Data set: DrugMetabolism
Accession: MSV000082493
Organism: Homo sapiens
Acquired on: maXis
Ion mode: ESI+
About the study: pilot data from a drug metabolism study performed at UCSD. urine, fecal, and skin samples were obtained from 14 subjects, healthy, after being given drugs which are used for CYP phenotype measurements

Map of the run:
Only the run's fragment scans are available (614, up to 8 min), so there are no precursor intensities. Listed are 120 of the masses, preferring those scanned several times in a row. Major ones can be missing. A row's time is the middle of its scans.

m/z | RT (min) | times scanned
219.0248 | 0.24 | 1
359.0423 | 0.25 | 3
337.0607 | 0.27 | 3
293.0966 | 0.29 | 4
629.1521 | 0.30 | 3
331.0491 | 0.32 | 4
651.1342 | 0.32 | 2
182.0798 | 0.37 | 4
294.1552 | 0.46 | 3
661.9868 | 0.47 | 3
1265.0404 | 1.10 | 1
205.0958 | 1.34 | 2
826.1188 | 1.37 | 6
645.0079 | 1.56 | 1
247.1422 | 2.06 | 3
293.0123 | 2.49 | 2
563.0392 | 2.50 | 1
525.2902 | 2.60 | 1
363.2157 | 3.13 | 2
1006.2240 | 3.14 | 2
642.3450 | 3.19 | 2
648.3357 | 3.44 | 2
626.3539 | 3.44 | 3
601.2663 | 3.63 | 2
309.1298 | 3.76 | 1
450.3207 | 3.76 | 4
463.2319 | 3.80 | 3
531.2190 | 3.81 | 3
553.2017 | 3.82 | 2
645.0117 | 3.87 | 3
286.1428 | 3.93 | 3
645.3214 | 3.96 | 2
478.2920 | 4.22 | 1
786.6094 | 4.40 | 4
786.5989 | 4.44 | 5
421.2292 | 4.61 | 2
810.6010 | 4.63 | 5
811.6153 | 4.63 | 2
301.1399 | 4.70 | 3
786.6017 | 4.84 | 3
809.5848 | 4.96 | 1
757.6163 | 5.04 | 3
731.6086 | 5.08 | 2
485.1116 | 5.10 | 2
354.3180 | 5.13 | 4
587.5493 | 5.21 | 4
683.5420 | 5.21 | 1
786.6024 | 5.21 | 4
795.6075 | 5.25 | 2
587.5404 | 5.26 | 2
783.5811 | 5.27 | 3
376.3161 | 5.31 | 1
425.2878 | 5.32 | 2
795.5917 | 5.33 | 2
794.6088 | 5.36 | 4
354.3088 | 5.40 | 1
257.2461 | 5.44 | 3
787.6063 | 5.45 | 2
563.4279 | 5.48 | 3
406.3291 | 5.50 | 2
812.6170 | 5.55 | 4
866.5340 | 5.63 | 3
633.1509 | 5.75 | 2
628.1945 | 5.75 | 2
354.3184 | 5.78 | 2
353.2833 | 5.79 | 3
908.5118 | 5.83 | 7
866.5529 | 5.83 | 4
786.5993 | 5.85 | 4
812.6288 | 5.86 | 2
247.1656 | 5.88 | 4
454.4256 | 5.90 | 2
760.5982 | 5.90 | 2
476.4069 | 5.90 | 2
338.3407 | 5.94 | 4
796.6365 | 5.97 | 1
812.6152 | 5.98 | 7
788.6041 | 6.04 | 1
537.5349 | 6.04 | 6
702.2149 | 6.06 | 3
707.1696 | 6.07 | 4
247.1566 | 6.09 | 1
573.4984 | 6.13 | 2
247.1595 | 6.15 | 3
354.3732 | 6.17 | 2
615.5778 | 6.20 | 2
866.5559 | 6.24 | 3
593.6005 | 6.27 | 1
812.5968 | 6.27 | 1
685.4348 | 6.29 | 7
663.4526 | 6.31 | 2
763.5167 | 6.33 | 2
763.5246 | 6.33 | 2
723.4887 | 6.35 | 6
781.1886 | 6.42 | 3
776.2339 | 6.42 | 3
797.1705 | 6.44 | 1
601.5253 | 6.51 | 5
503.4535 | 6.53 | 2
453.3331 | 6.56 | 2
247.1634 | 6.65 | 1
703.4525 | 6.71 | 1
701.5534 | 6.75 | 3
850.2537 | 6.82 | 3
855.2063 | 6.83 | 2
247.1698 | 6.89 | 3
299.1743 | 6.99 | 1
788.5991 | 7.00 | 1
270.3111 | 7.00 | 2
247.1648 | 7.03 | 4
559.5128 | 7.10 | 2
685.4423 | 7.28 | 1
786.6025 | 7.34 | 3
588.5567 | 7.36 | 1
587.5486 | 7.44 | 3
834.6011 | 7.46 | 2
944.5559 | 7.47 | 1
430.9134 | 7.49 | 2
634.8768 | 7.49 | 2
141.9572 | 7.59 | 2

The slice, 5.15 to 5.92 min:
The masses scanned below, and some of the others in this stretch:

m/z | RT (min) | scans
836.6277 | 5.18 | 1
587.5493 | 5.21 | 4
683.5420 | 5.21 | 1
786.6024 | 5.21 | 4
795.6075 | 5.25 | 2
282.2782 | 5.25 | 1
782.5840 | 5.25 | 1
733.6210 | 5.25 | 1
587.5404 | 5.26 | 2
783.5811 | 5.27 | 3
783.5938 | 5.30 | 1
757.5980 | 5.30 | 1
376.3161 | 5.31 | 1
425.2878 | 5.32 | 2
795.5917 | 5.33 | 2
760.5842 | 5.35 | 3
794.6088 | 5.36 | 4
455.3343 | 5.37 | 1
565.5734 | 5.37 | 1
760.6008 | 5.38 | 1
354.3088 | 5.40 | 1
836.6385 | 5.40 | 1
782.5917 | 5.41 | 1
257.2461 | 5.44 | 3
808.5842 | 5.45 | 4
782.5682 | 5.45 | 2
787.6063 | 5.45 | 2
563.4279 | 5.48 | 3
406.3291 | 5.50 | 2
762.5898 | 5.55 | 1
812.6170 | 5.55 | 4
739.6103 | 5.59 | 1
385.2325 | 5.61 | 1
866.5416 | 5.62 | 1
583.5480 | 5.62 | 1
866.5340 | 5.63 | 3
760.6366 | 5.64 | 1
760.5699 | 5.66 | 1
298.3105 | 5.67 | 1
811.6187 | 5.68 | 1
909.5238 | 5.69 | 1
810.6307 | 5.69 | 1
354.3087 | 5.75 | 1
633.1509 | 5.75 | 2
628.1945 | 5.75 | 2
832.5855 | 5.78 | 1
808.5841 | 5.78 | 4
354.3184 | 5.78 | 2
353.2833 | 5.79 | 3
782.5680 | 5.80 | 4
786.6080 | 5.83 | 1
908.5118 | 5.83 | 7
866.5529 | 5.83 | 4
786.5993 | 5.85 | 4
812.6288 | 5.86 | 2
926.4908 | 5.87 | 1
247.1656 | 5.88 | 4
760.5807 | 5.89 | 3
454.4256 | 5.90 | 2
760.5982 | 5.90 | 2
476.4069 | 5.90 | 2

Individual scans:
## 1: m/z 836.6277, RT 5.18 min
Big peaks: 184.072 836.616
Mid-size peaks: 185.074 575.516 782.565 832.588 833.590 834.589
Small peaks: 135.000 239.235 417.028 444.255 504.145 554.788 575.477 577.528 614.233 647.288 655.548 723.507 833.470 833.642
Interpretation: Ion formula probably C47H92KNO6P+. Another ion of the same compound would help confirm this. (p = 0.85).
Peak formulas, by exact mass: 836.616 precursor; 723.507 C40H77KO6P+; 655.548 C38H81KO3P+; 239.235 C16H31O+

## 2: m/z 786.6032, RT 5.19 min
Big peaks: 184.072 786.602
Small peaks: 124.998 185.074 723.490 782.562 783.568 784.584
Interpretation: Fragments are those of a phosphatidylcholine. Mass fits PC 36:2, C44H84NO8P, as [M+H]+. Sum composition; the individual chains are not resolved.
Peak formulas, by exact mass: 786.602 precursor; 184.072 C5H15NO4P+

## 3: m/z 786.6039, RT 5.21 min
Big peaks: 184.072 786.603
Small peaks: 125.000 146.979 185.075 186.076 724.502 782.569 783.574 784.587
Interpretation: PC 36:2, C44H84NO8P, [M+H]+; phosphatidylcholine by its class-specific fragments. Only the total of carbons and double bonds is known.
Peak formulas, by exact mass: 786.603 precursor; 184.072 C5H15NO4P+

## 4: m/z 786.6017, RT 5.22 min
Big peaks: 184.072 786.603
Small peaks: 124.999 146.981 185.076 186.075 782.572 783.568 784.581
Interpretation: phosphatidylcholine; PC 36:2; C44H84NO8P; [M+H]+.
Peak formulas, by exact mass: 786.603 precursor; 184.072 C5H15NO4P+

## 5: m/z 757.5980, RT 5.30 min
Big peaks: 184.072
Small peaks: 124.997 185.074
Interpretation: Ion formula probably C43H83NO7P+. The selected precursor is its M+1 isotope peak. (p = 0.53)

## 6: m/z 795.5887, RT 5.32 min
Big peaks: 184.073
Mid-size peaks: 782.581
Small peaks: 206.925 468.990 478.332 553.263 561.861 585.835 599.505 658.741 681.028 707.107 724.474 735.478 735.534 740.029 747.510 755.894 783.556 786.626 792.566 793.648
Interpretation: A weak lead: PS 35:0, C41H80NO10P, [M+NH4]+. (p = 0.52)

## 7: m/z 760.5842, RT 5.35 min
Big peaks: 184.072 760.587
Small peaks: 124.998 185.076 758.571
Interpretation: C42H83NO8P+; most likely C42H82NO8P as [M+H]+. No structure assigned. (p = 0.96). Likely class: Glycerophospholipids.
Peak formulas, by exact mass: 760.587 precursor; 184.072 C5H15NO4P+

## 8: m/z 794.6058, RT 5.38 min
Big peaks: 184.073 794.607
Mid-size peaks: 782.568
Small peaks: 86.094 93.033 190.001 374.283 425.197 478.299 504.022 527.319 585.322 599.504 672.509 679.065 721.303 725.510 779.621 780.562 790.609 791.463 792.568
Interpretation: ether phosphatidylcholine; PC O-38:5; C46H84NO7P; [M+H]+. Sum composition; the individual chains are not resolved.
Peak formulas, by exact mass: 794.607 precursor; 599.504 C39H67O4+; 93.033 C6H5O+

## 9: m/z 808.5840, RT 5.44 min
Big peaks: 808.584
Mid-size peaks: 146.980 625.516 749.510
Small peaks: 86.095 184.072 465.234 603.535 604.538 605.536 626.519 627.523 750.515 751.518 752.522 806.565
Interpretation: Ion formula C44H84NNaO8P+; adduct and structure open. (p = 0.95). Likely class: Glycerophospholipids.
Peak formulas, by exact mass: 808.584 precursor; 749.510 C41H75NaO8P+; 146.980 C2H5NaO4P+; 86.095 C5H12N+

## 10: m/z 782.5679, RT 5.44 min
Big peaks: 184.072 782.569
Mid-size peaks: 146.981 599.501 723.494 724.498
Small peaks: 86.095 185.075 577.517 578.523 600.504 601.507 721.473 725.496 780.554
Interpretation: Ion formula C42H82NNaO8P+; adduct and structure open. (p = 0.97). Likely class: Glycerophospholipids.
Peak formulas, by exact mass: 782.569 precursor; 723.494 C39H73NaO8P+; 146.981 C2H5NaO4P+

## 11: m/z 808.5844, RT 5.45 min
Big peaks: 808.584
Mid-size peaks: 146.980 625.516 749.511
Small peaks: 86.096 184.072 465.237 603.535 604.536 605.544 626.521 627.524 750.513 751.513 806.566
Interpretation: Ion formula C44H84NNaO8P+; adduct and structure open. (p = 0.95). Likely class: Glycerophospholipids.
Peak formulas, by exact mass: 808.584 precursor; 749.511 C41H75NaO8P+; 146.980 C2H5NaO4P+; 86.096 C5H12N+

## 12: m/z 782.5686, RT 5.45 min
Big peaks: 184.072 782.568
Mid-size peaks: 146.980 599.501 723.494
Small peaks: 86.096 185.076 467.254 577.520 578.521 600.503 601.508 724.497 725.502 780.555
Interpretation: Ion formula C42H82NNaO8P+; adduct and structure open. (p = 0.97). Likely class: Glycerophospholipids.
Peak formulas, by exact mass: 782.568 precursor; 723.494 C39H73NaO8P+; 146.980 C2H5NaO4P+

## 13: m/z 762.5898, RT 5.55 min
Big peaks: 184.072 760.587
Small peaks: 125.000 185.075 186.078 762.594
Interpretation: A weak lead: PC 34:1, C42H82NO8P, [M+H]+. The selected precursor is its M+2 isotope peak. (p = 0.70)

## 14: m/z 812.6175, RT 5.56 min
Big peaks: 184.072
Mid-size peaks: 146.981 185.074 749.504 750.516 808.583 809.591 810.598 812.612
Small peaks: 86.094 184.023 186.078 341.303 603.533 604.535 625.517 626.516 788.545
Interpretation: C46H87NO8P+; most likely C46H86NO8P as [M+H]+. No structure assigned. (p = 0.95). Likely class: Glycerophospholipids.
Peak formulas, by exact mass: 812.612 precursor; 625.517 C34H74O7P+; 603.533 C39H71O4+; 184.072 C5H15NO4P+

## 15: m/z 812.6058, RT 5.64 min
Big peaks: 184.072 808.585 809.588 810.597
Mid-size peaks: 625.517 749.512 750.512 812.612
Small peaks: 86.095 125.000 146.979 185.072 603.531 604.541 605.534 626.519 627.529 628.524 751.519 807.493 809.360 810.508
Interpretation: C46H87NO8P+; most likely C46H86NO8P as [M+H]+. No structure assigned.

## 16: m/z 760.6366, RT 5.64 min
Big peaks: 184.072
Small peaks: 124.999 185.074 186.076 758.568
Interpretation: Probably SM 38:1;O2, C43H87N2O6P, as [M+H]+. The selected precursor is its M+1 isotope peak. (p = 0.87)

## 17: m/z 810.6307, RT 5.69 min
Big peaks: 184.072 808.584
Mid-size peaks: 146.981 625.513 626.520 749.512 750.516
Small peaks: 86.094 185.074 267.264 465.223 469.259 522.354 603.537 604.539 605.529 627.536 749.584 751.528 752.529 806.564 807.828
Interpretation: Ion formula probably C45H90NNaO7P+. Another ion of the same compound would help confirm this. (p = 0.78).
Peak formulas, by exact mass: 625.513 C34H74O7P+; 603.537 C39H71O4+; 146.981 C2H5NaO4P+

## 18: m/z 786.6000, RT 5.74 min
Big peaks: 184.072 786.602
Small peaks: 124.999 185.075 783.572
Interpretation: Ion formula C44H85NO8P+; adduct and structure open. (p = 1.00). Likely class: Glycerophospholipids.
Peak formulas, by exact mass: 786.602 precursor; 184.072 C5H15NO4P+

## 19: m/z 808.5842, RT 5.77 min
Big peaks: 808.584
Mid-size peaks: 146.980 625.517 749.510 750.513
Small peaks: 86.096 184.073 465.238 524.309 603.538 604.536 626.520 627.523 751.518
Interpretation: Ion formula C44H84NNaO8P+; adduct and structure open. (p = 0.95). Likely class: Glycerophospholipids.
Peak formulas, by exact mass: 808.584 precursor; 749.510 C41H75NaO8P+; 465.238 C23H39NaO6P+; 146.980 C2H5NaO4P+; 86.096 C5H12N+

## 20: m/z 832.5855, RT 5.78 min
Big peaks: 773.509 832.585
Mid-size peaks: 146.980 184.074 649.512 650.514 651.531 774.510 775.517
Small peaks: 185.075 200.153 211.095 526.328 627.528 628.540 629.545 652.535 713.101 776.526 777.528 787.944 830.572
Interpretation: Ion formula probably C46H84NNaO8P+. (p = 0.77). Likely class: Glycerophospholipids.
Peak formulas, by exact mass: 832.585 precursor; 775.517 C43H77NaO8P+; 773.509 C43H75NaO8P+; 146.980 C2H5NaO4P+

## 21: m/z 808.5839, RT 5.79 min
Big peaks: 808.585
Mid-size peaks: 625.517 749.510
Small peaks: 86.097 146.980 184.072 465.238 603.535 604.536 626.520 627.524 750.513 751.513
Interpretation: Ion formula C44H84NNaO8P+; adduct and structure open. (p = 0.95). Likely class: Glycerophospholipids.
Peak formulas, by exact mass: 808.585 precursor; 749.510 C41H75NaO8P+; 465.238 C23H39NaO6P+; 146.980 C2H5NaO4P+; 86.097 C5H12N+

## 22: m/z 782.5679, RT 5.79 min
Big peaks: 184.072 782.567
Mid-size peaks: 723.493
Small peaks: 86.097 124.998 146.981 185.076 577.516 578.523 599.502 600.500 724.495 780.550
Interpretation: Ion formula C42H82NNaO8P+; adduct and structure open. (p = 0.97). Likely class: Glycerophospholipids.
Peak formulas, by exact mass: 782.567 precursor; 723.493 C39H73NaO8P+; 146.981 C2H5NaO4P+

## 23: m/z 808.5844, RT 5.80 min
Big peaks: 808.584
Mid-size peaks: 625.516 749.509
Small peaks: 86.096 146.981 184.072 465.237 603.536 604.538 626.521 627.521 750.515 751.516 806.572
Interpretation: Ion formula C44H84NNaO8P+; adduct and structure open. (p = 0.95). Likely class: Glycerophospholipids.
Peak formulas, by exact mass: 808.584 precursor; 749.509 C41H75NaO8P+; 603.536 C39H71O4+; 465.237 C23H39NaO6P+; 146.981 C2H5NaO4P+; 86.096 C5H12N+

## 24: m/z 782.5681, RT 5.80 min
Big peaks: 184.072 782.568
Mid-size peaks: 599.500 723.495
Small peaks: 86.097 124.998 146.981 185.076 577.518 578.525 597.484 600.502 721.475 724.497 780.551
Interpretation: Ion formula C42H82NNaO8P+; adduct and structure open. (p = 0.97). Likely class: Glycerophospholipids.
Peak formulas, by exact mass: 782.568 precursor; 723.495 C39H73NaO8P+; 146.981 C2H5NaO4P+

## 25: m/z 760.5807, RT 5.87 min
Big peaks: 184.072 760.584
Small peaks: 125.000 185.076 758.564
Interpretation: C42H83NO8P+; most likely C42H82NO8P as [M+H]+. No structure assigned. (p = 0.96). Likely class: Glycerophospholipids.
Peak formulas, by exact mass: 760.584 precursor; 184.072 C5H15NO4P+

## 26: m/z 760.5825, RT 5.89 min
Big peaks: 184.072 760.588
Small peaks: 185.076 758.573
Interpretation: C42H83NO8P+; most likely C42H82NO8P as [M+H]+. No structure assigned. (p = 0.96). Likely class: Glycerophospholipids.
Peak formulas, by exact mass: 760.588 precursor; 184.072 C5H15NO4P+

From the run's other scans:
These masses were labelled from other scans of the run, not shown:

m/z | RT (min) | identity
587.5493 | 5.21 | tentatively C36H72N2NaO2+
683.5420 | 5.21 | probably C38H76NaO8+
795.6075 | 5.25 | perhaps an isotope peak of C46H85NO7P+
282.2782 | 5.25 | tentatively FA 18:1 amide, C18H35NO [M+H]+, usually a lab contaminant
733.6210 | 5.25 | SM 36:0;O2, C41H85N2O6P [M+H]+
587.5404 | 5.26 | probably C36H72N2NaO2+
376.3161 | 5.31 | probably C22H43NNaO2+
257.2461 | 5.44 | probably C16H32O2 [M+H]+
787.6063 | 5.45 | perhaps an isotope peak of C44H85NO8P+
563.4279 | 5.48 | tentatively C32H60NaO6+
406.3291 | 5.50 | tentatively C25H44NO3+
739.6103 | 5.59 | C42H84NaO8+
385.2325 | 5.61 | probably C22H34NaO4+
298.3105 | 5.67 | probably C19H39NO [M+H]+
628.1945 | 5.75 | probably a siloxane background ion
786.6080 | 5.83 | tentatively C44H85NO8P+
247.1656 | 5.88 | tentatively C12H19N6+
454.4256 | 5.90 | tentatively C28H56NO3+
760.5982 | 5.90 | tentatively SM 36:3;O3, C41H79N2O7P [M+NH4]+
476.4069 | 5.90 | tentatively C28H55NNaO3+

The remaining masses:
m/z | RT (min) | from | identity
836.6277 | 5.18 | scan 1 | tentatively C47H92KNO6P+
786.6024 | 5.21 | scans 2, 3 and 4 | PC 36:2, C44H84NO8P [M+H]+
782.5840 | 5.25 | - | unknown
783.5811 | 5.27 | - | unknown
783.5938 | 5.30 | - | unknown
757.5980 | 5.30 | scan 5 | perhaps an isotope peak of C43H83NO7P+
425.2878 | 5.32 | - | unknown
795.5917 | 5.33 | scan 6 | tentatively PS 35:0, C41H80NO10P [M+NH4]+
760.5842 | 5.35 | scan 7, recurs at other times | probably C42H82NO8P [M+H]+ (perhaps background, or a peak's tail)
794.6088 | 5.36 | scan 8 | PC O-38:5, C46H84NO7P [M+H]+
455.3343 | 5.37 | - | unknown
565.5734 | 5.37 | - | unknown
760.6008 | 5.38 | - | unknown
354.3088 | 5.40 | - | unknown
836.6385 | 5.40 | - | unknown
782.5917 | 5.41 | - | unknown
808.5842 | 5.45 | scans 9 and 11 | C44H84NNaO8P+
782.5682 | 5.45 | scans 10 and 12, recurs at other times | C42H82NNaO8P+ (perhaps background, or a peak's tail)
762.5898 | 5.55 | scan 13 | perhaps an isotope peak of C42H83NO8P+
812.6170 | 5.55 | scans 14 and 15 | probably C46H86NO8P [M+H]+
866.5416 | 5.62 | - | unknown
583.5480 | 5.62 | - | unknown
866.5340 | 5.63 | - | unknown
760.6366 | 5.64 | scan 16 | perhaps an isotope peak of C43H88N2O6P+
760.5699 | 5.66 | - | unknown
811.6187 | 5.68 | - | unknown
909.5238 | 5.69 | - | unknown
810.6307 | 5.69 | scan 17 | tentatively C45H90NNaO7P+
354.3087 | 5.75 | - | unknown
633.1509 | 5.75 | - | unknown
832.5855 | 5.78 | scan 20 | tentatively C46H84NNaO8P+
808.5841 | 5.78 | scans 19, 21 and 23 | C44H84NNaO8P+
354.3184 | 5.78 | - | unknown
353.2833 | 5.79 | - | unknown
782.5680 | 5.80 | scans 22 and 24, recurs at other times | C42H82NNaO8P+ (perhaps background, or a peak's tail)
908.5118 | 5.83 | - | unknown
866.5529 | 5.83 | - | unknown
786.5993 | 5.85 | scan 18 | C44H85NO8P+
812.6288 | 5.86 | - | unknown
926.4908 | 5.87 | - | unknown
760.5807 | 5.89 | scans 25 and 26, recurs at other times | probably C42H82NO8P [M+H]+ (perhaps background, or a peak's tail)